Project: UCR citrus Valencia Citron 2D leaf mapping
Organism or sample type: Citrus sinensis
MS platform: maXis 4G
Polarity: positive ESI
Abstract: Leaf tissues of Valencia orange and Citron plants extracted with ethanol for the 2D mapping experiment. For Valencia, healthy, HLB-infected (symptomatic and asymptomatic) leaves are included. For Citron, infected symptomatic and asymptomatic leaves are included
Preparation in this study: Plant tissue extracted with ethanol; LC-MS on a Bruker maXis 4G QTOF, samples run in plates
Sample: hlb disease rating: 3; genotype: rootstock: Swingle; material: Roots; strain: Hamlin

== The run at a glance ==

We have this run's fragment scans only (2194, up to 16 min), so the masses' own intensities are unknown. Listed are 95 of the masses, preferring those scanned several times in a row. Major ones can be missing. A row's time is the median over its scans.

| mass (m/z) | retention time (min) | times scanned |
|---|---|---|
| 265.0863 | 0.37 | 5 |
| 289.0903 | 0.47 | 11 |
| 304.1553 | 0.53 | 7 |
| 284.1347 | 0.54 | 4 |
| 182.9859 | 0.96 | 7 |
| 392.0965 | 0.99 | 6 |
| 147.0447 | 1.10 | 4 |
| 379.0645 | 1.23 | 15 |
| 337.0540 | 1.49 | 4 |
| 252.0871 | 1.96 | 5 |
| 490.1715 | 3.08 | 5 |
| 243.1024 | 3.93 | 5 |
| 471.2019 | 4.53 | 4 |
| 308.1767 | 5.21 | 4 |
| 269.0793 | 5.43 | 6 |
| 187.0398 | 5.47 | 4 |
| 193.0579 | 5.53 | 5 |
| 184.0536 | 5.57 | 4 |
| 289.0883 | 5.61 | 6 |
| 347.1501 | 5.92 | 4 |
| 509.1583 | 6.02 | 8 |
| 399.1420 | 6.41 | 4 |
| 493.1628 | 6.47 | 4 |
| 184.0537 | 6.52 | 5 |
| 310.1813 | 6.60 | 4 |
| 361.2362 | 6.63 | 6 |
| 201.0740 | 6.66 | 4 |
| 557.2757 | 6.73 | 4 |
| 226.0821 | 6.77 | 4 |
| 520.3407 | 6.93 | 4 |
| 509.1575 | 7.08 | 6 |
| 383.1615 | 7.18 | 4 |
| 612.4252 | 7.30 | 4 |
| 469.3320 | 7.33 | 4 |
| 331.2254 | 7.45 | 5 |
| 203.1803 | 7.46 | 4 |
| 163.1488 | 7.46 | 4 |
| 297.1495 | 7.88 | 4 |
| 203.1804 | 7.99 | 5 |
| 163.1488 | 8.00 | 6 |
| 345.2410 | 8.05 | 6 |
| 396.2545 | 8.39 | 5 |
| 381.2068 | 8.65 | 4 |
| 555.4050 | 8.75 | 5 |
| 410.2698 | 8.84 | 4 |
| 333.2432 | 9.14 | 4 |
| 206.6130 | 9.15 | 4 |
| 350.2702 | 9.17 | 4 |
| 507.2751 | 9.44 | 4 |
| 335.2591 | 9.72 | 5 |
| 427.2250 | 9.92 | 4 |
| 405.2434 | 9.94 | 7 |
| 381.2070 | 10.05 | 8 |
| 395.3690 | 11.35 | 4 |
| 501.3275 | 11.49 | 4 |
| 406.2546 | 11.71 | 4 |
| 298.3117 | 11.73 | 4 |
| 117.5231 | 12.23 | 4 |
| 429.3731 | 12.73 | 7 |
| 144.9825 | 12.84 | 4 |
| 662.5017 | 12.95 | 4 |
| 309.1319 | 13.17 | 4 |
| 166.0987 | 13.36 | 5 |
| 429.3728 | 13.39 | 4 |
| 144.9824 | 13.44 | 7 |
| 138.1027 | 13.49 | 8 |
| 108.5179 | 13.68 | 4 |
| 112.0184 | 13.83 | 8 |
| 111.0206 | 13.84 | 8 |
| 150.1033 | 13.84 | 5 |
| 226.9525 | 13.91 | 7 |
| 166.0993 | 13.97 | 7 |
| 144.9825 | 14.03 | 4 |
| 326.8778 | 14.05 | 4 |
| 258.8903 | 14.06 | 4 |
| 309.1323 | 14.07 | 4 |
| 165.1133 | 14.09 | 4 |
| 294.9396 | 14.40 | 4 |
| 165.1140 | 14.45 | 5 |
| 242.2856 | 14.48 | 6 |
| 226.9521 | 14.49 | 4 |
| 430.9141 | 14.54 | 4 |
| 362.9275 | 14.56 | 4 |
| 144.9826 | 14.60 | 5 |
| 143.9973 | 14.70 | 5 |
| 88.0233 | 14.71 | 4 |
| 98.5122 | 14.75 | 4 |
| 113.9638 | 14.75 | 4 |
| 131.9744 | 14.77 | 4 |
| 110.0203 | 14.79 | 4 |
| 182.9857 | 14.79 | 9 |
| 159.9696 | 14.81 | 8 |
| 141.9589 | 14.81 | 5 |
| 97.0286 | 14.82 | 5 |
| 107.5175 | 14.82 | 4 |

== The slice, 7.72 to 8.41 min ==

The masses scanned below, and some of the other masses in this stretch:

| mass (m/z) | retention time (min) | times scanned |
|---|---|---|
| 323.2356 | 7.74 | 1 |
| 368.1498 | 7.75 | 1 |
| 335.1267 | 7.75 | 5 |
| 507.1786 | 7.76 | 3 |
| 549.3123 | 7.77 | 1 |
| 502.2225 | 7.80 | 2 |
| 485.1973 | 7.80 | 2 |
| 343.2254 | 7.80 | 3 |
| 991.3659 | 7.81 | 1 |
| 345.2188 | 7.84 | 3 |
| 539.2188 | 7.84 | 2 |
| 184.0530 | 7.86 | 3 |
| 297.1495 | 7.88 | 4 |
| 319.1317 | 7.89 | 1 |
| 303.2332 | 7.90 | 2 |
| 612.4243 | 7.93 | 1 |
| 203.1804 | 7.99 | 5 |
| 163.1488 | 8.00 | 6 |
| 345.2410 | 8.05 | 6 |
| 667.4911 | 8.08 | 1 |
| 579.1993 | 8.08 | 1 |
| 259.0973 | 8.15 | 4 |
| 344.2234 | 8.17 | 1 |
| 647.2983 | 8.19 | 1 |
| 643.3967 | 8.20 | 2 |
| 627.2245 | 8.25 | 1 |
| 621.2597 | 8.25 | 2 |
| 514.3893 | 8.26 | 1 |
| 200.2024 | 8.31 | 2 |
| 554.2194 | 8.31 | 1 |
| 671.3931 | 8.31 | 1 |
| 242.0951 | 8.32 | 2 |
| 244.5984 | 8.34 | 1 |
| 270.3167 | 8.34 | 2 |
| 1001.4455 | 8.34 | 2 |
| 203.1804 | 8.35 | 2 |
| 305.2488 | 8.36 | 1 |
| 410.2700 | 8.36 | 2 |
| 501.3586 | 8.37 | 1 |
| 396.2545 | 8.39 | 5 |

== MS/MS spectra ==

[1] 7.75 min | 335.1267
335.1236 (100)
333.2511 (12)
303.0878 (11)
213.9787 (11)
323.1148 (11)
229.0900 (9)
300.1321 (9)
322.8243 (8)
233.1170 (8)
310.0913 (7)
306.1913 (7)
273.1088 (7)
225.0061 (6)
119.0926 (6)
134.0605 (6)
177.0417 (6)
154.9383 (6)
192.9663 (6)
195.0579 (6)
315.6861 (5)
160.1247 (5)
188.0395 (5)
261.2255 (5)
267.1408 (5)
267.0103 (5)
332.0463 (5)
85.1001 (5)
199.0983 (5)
Composition C19H20NaO4+; not identified further. Another ion of the same compound would help confirm this.

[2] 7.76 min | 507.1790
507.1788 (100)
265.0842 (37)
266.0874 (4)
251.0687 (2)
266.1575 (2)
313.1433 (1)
Tentative composition C30H28NaO6+.

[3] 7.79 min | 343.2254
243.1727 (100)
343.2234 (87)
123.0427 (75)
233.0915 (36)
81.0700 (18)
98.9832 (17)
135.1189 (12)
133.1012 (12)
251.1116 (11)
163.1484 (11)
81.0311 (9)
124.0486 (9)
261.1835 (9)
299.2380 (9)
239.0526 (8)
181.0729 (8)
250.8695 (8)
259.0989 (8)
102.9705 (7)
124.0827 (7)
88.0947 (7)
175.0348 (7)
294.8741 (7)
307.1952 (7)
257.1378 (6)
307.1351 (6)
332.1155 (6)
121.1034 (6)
Low-mass fragments fit 81.0700 C6H9+.

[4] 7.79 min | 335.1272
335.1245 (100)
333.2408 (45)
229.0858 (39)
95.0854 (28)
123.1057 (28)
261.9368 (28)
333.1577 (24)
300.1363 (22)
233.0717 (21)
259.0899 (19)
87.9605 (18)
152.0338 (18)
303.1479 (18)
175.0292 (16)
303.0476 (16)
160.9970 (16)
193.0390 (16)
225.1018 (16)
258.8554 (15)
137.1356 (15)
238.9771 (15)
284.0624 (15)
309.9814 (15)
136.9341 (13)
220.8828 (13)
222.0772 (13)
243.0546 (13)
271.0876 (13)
Composition C19H20NaO4+; not identified further. Another ion of the same compound would help confirm this. Much of the strong signal is not assigned to this ion.

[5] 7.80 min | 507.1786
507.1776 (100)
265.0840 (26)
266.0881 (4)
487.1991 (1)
Tentative composition C30H28NaO6+. This scan alone may not settle the call.
Peak formulas, by exact mass: 265.0840 = C15H14NaO3+ | 507.1776 = C30H28NaO6+ (precursor)

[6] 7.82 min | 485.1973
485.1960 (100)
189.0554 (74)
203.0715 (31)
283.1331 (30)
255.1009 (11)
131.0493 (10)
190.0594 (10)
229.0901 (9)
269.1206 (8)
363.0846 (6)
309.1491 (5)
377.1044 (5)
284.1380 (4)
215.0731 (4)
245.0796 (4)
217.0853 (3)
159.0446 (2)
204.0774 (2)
Ion C30H29O6+, likely [M+H]+ of C30H28O6; structure open.
Peak formulas, by exact mass: 131.0493 = C9H7O+ | 189.0554 = C11H9O3+ | 203.0715 = C12H11O3+ | 217.0853 = C13H13O3+ | 245.0796 = C14H13O4+ | 255.1009 = C16H15O3+ | 283.1331 = C18H19O3+ | 309.1491 = C20H21O3+ | 363.0846 = C21H15O6+ | 377.1044 = C22H17O6+ | 485.1960 = C30H29O6+ (precursor)

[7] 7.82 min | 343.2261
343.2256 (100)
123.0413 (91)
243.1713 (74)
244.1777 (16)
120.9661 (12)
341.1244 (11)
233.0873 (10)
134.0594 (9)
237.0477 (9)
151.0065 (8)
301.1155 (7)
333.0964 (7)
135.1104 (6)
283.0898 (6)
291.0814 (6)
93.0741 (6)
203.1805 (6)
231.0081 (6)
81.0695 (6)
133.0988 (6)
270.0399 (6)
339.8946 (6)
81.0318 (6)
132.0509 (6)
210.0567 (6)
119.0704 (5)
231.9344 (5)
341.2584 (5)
Low-mass fragments fit 119.0704 C5H11O3+.

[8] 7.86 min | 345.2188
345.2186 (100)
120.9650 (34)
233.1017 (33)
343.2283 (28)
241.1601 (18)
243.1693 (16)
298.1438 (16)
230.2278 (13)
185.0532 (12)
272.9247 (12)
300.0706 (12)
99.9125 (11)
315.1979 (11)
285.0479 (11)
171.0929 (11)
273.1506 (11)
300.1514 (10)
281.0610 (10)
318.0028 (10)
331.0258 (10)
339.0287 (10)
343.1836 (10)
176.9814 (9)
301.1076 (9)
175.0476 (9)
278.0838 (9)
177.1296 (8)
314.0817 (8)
Tentative composition C16H35NaO4P+. This scan alone may not settle the call. Much of the strong signal is not assigned to this ion.

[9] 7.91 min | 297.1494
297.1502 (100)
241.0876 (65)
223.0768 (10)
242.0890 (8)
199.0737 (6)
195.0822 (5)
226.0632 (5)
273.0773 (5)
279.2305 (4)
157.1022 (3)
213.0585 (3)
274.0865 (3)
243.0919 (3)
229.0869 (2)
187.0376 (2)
Ion C19H21O3+, likely [M+H]+ of C19H20O3; structure open. This scan alone may not settle the call.
Peak formulas, by exact mass: 157.1022 = C12H13+ | 195.0822 = C14H11O+ | 223.0768 = C15H11O2+ (loss of C4H10O) | 241.0876 = C15H13O3+ (loss of C4H8) | 297.1502 = C19H21O3+ (precursor)

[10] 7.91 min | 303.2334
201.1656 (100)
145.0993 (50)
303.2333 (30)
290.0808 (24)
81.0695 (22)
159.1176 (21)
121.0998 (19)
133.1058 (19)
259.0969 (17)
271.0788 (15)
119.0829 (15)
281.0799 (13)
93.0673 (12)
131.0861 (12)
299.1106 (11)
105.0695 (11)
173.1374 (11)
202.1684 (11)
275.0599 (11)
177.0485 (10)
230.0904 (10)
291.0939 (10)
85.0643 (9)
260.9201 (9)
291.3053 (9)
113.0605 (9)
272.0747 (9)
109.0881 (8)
Tentative composition C20H31O2+.

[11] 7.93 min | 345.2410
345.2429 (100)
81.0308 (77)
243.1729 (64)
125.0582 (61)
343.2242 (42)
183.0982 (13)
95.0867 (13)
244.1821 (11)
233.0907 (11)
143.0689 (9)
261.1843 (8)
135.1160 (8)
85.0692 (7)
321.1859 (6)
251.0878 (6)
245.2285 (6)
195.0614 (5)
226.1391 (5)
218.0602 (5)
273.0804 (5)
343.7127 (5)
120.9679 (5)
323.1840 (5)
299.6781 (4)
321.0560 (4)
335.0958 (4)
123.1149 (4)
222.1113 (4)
Ion C20H34NaO3+, likely [M+Na]+ of C20H34O3; structure open. This scan alone may not settle the call.
Chance of each structure for C20H34O3 [M+Na]+: 9% CC(C)CC(=O)OC1CC2(C)OC(C)(C)C1CC1C(C)CCC12 | 4% CC1=CCC2(C)CCC(O)(C(C)C)C2C(OC(=O)CC(C)C)C1 | 3% CCC(C)C(=O)OC(C)(C)C12CC3CC(C1)C(C(C)(C)O)(C3)C2 | 84% other
Peak formulas, by exact mass: 81.0308 = C3H6NaO+ | 95.0867 = C7H11+ | 125.0582 = C5H10NaO2+ | 143.0689 = C5H12NaO3+ | 183.0982 = C8H16NaO3+ | 245.2285 = C18H29+ | 345.2429 = C20H34NaO3+ (precursor)

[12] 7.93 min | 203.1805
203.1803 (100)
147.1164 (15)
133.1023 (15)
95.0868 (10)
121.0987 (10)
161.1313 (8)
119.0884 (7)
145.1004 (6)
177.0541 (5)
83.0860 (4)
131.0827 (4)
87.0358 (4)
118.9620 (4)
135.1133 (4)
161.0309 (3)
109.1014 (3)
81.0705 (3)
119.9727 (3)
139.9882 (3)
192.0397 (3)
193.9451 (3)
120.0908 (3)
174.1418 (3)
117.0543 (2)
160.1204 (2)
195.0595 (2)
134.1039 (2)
Composition C15H23+; not identified further.

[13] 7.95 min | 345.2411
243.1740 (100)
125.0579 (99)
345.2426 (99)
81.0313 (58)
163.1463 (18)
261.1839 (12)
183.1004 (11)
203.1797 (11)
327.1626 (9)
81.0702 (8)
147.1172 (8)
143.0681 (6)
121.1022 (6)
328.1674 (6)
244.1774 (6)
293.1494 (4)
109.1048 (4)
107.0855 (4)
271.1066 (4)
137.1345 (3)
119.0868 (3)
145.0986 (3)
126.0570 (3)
Ion C20H34NaO3+, likely [M+Na]+ of C20H34O3; structure open.
Chance of each structure for C20H34O3 [M+Na]+: 11% CC(C)CC(=O)OC1CC2(C)OC(C)(C)C1CC1C(C)CCC12 | 5% CC1=CCC2(C)CCC(O)(C(C)C)C2C(OC(=O)CC(C)C)C1 | 4% CCC(C)C(=O)OC(C)(C)C12CC3CC(C1)C(C(C)(C)O)(C3)C2 | 80% other
Peak formulas, by exact mass: 81.0313 = C3H6NaO+ | 81.0702 = C6H9+ | 121.1022 = C9H13+ | 125.0579 = C5H10NaO2+ | 143.0681 = C5H12NaO3+ | 147.1172 = C11H15+ | 203.1797 = C15H23+ | 345.2426 = C20H34NaO3+ (precursor)

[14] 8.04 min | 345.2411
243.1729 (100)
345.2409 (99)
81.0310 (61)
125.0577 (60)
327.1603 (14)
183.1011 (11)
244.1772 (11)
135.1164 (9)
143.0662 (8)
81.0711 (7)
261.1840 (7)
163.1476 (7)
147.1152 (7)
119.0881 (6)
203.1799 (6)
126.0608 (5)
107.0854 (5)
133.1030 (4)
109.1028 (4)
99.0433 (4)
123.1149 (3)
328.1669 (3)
Ion C20H34NaO3+, likely [M+Na]+ of C20H34O3; structure open.
Chance of each structure for C20H34O3 [M+Na]+: 11% CC(C)CC(=O)OC1CC2(C)OC(C)(C)C1CC1C(C)CCC12 | 5% CC1=CCC2(C)CCC(O)(C(C)C)C2C(OC(=O)CC(C)C)C1 | 4% CCC(C)C(=O)OC(C)(C)C12CC3CC(C1)C(C(C)(C)O)(C3)C2 | 80% other
Peak formulas, by exact mass: 81.0310 = C3H6NaO+ | 81.0711 = C6H9+ | 107.0854 = C8H11+ | 109.1028 = C8H13+ | 125.0577 = C5H10NaO2+ | 133.1030 = C10H13+ | 135.1164 = C10H15+ | 203.1799 = C15H23+ | 345.2409 = C20H34NaO3+ (precursor)

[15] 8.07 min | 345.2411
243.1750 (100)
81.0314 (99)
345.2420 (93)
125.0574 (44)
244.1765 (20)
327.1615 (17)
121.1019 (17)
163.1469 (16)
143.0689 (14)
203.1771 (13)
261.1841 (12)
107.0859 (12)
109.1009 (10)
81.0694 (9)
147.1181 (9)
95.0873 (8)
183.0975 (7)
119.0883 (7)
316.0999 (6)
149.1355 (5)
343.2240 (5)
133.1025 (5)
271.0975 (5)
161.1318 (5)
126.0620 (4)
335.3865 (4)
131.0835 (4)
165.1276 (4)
Ion C20H34NaO3+, likely [M+Na]+ of C20H34O3; structure open.
Chance of each structure for C20H34O3 [M+Na]+: 11% CC(C)CC(=O)OC1CC2(C)OC(C)(C)C1CC1C(C)CCC12 | 5% CC1=CCC2(C)CCC(O)(C(C)C)C2C(OC(=O)CC(C)C)C1 | 4% CCC(C)C(=O)OC(C)(C)C12CC3CC(C1)C(C(C)(C)O)(C3)C2 | 80% other
Peak formulas, by exact mass: 81.0314 = C3H6NaO+ | 81.0694 = C6H9+ | 107.0859 = C8H11+ | 109.1009 = C8H13+ | 121.1019 = C9H13+ | 125.0574 = C5H10NaO2+ | 133.1025 = C10H13+ | 143.0689 = C5H12NaO3+ | 147.1181 = C11H15+ | 165.1276 = C11H17O+ | 243.1750 = C17H23O+ | 345.2420 = C20H34NaO3+ (precursor)

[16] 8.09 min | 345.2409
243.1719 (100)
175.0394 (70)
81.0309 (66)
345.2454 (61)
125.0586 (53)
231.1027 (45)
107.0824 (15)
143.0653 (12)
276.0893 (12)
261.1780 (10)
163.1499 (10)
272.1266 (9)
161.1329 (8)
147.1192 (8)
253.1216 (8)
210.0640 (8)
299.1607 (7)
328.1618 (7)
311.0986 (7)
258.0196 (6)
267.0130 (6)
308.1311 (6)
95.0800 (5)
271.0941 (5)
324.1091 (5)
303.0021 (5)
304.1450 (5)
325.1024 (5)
Low-mass fragments fit 163.1499 C12H19+, 161.1329 C12H17+.

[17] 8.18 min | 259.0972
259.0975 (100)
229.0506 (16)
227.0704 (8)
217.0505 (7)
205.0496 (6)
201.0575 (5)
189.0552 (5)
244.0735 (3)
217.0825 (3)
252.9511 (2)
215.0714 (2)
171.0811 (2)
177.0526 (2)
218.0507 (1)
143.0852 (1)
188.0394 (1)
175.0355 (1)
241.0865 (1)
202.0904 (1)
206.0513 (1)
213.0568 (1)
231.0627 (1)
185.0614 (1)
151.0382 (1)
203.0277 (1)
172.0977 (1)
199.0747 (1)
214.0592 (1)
Ion C15H15O4+, likely [M+H]+ of C15H14O4; structure open.
Chance of each structure for C15H14O4 [M+H]+: 24% Xanthoxyletin, COc1c2c(cc3oc(=O)ccc13)OC(C)(C)C=C2 | 7% 5-Methoxyseselin, COc1cc2c(c3oc(=O)ccc13)C=CC(C)(C)O2 | 69% other
Peak formulas, by exact mass: 143.0852 = C11H11+ | 151.0382 = C8H7O3+ | 171.0811 = C12H11O+ (loss of C3H4O3) | 185.0614 = C12H9O2+ (loss of C3H6O2) | 189.0552 = C11H9O3+ (loss of C4H6O) | 199.0747 = C13H11O2+ (loss of C2H4O2) | 205.0496 = C11H9O4+ (loss of C4H6) | 213.0568 = C13H9O3+ (loss of C2H6O) | 215.0714 = C13H11O3+ (loss of C2H4O) | 217.0505 = C12H9O4+ (loss of C3H6) | 227.0704 = C14H11O3+ (loss of CH4O) | 229.0506 = C13H9O4+ (loss of C2H6) | 241.0865 = C15H13O3+ (loss of H2O) | 259.0975 = C15H15O4+ (precursor)

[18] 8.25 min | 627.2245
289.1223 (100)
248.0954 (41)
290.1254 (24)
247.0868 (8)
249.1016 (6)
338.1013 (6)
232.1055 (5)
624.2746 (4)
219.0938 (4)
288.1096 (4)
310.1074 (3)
Ranked ion formulas (unconfirmed): C24H39N2O17+ 0.23.

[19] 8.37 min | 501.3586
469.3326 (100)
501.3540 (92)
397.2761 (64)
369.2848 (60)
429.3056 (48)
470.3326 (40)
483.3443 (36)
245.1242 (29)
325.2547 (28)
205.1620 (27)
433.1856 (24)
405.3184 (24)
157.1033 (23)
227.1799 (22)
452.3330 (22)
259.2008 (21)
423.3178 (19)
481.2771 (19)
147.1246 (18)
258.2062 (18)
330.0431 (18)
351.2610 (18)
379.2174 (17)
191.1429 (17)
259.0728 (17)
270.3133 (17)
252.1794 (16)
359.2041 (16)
Tentative composition C31H49O5+. Much of the strong signal is not assigned to this ion.

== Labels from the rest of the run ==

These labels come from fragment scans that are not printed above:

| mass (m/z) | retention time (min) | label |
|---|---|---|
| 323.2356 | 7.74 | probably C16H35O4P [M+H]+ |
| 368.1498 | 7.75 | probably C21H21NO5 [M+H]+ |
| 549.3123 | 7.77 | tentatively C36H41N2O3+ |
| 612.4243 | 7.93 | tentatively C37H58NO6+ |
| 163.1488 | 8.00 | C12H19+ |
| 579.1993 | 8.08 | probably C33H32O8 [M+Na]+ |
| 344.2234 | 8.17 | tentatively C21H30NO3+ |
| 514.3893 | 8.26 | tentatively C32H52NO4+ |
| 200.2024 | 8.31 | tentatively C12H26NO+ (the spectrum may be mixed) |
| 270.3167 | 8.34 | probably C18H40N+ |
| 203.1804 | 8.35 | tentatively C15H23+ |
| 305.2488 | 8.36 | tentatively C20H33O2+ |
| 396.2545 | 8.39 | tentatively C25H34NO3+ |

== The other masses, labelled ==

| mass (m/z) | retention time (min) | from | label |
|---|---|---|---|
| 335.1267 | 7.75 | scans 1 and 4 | probably C19H20NaO4+ |
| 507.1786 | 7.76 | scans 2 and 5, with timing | probably [M+Na]+ of the molecule that gives 485.1973 (C30H28O6) |
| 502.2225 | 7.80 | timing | probably [M+NH4]+ of the molecule that gives 485.1973 (C30H28O6) |
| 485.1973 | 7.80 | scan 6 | probably C30H28O6 [M+H]+ |
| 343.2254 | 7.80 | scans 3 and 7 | no label |
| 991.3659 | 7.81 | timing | probably [2M+Na]+ of the molecule that gives 485.1973 (C30H28O6) |
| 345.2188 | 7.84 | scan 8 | tentatively C16H35NaO4P+ (the spectrum may be mixed) |
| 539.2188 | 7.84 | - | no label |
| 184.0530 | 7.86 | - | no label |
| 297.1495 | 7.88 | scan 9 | probably C19H20O3 [M+H]+ |
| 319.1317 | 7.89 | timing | probably [M+Na]+ of the molecule that gives 297.1495 (C19H20O3) |
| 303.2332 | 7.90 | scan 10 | tentatively C20H31O2+ |
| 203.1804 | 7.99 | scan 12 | probably C15H23+ |
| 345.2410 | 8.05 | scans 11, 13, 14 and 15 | probably C20H34O3 [M+Na]+ |
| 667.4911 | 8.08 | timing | probably [2M+Na]+ of the molecule that gives 345.2410 (C20H34O3) |
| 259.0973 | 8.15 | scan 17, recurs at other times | probably C15H14O4 [M+H]+ (perhaps background, or a peak's tail) |
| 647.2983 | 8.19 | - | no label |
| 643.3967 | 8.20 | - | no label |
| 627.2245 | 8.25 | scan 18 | no label |
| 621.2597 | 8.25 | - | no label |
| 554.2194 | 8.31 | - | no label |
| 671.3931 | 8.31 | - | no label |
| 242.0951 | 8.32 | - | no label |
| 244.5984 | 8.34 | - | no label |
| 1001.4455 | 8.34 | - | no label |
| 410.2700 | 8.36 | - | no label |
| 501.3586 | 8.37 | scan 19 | tentatively C31H49O5+ (the spectrum may be mixed) |

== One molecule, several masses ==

- At 7.80 min, 4 masses probably come from one molecule, C30H28O6: 485.1973 [M+H]+, 507.1786 [M+Na]+, 502.2225 [M+NH4]+ and 991.3659 [2M+Na]+.
- At 7.88 min, 2 masses probably come from one molecule, C19H20O3: 297.1495 [M+H]+ and 319.1317 [M+Na]+.
- At 8.05 min, 2 masses probably come from one molecule, C20H34O3: 345.2410 [M+Na]+ and 667.4911 [2M+Na]+.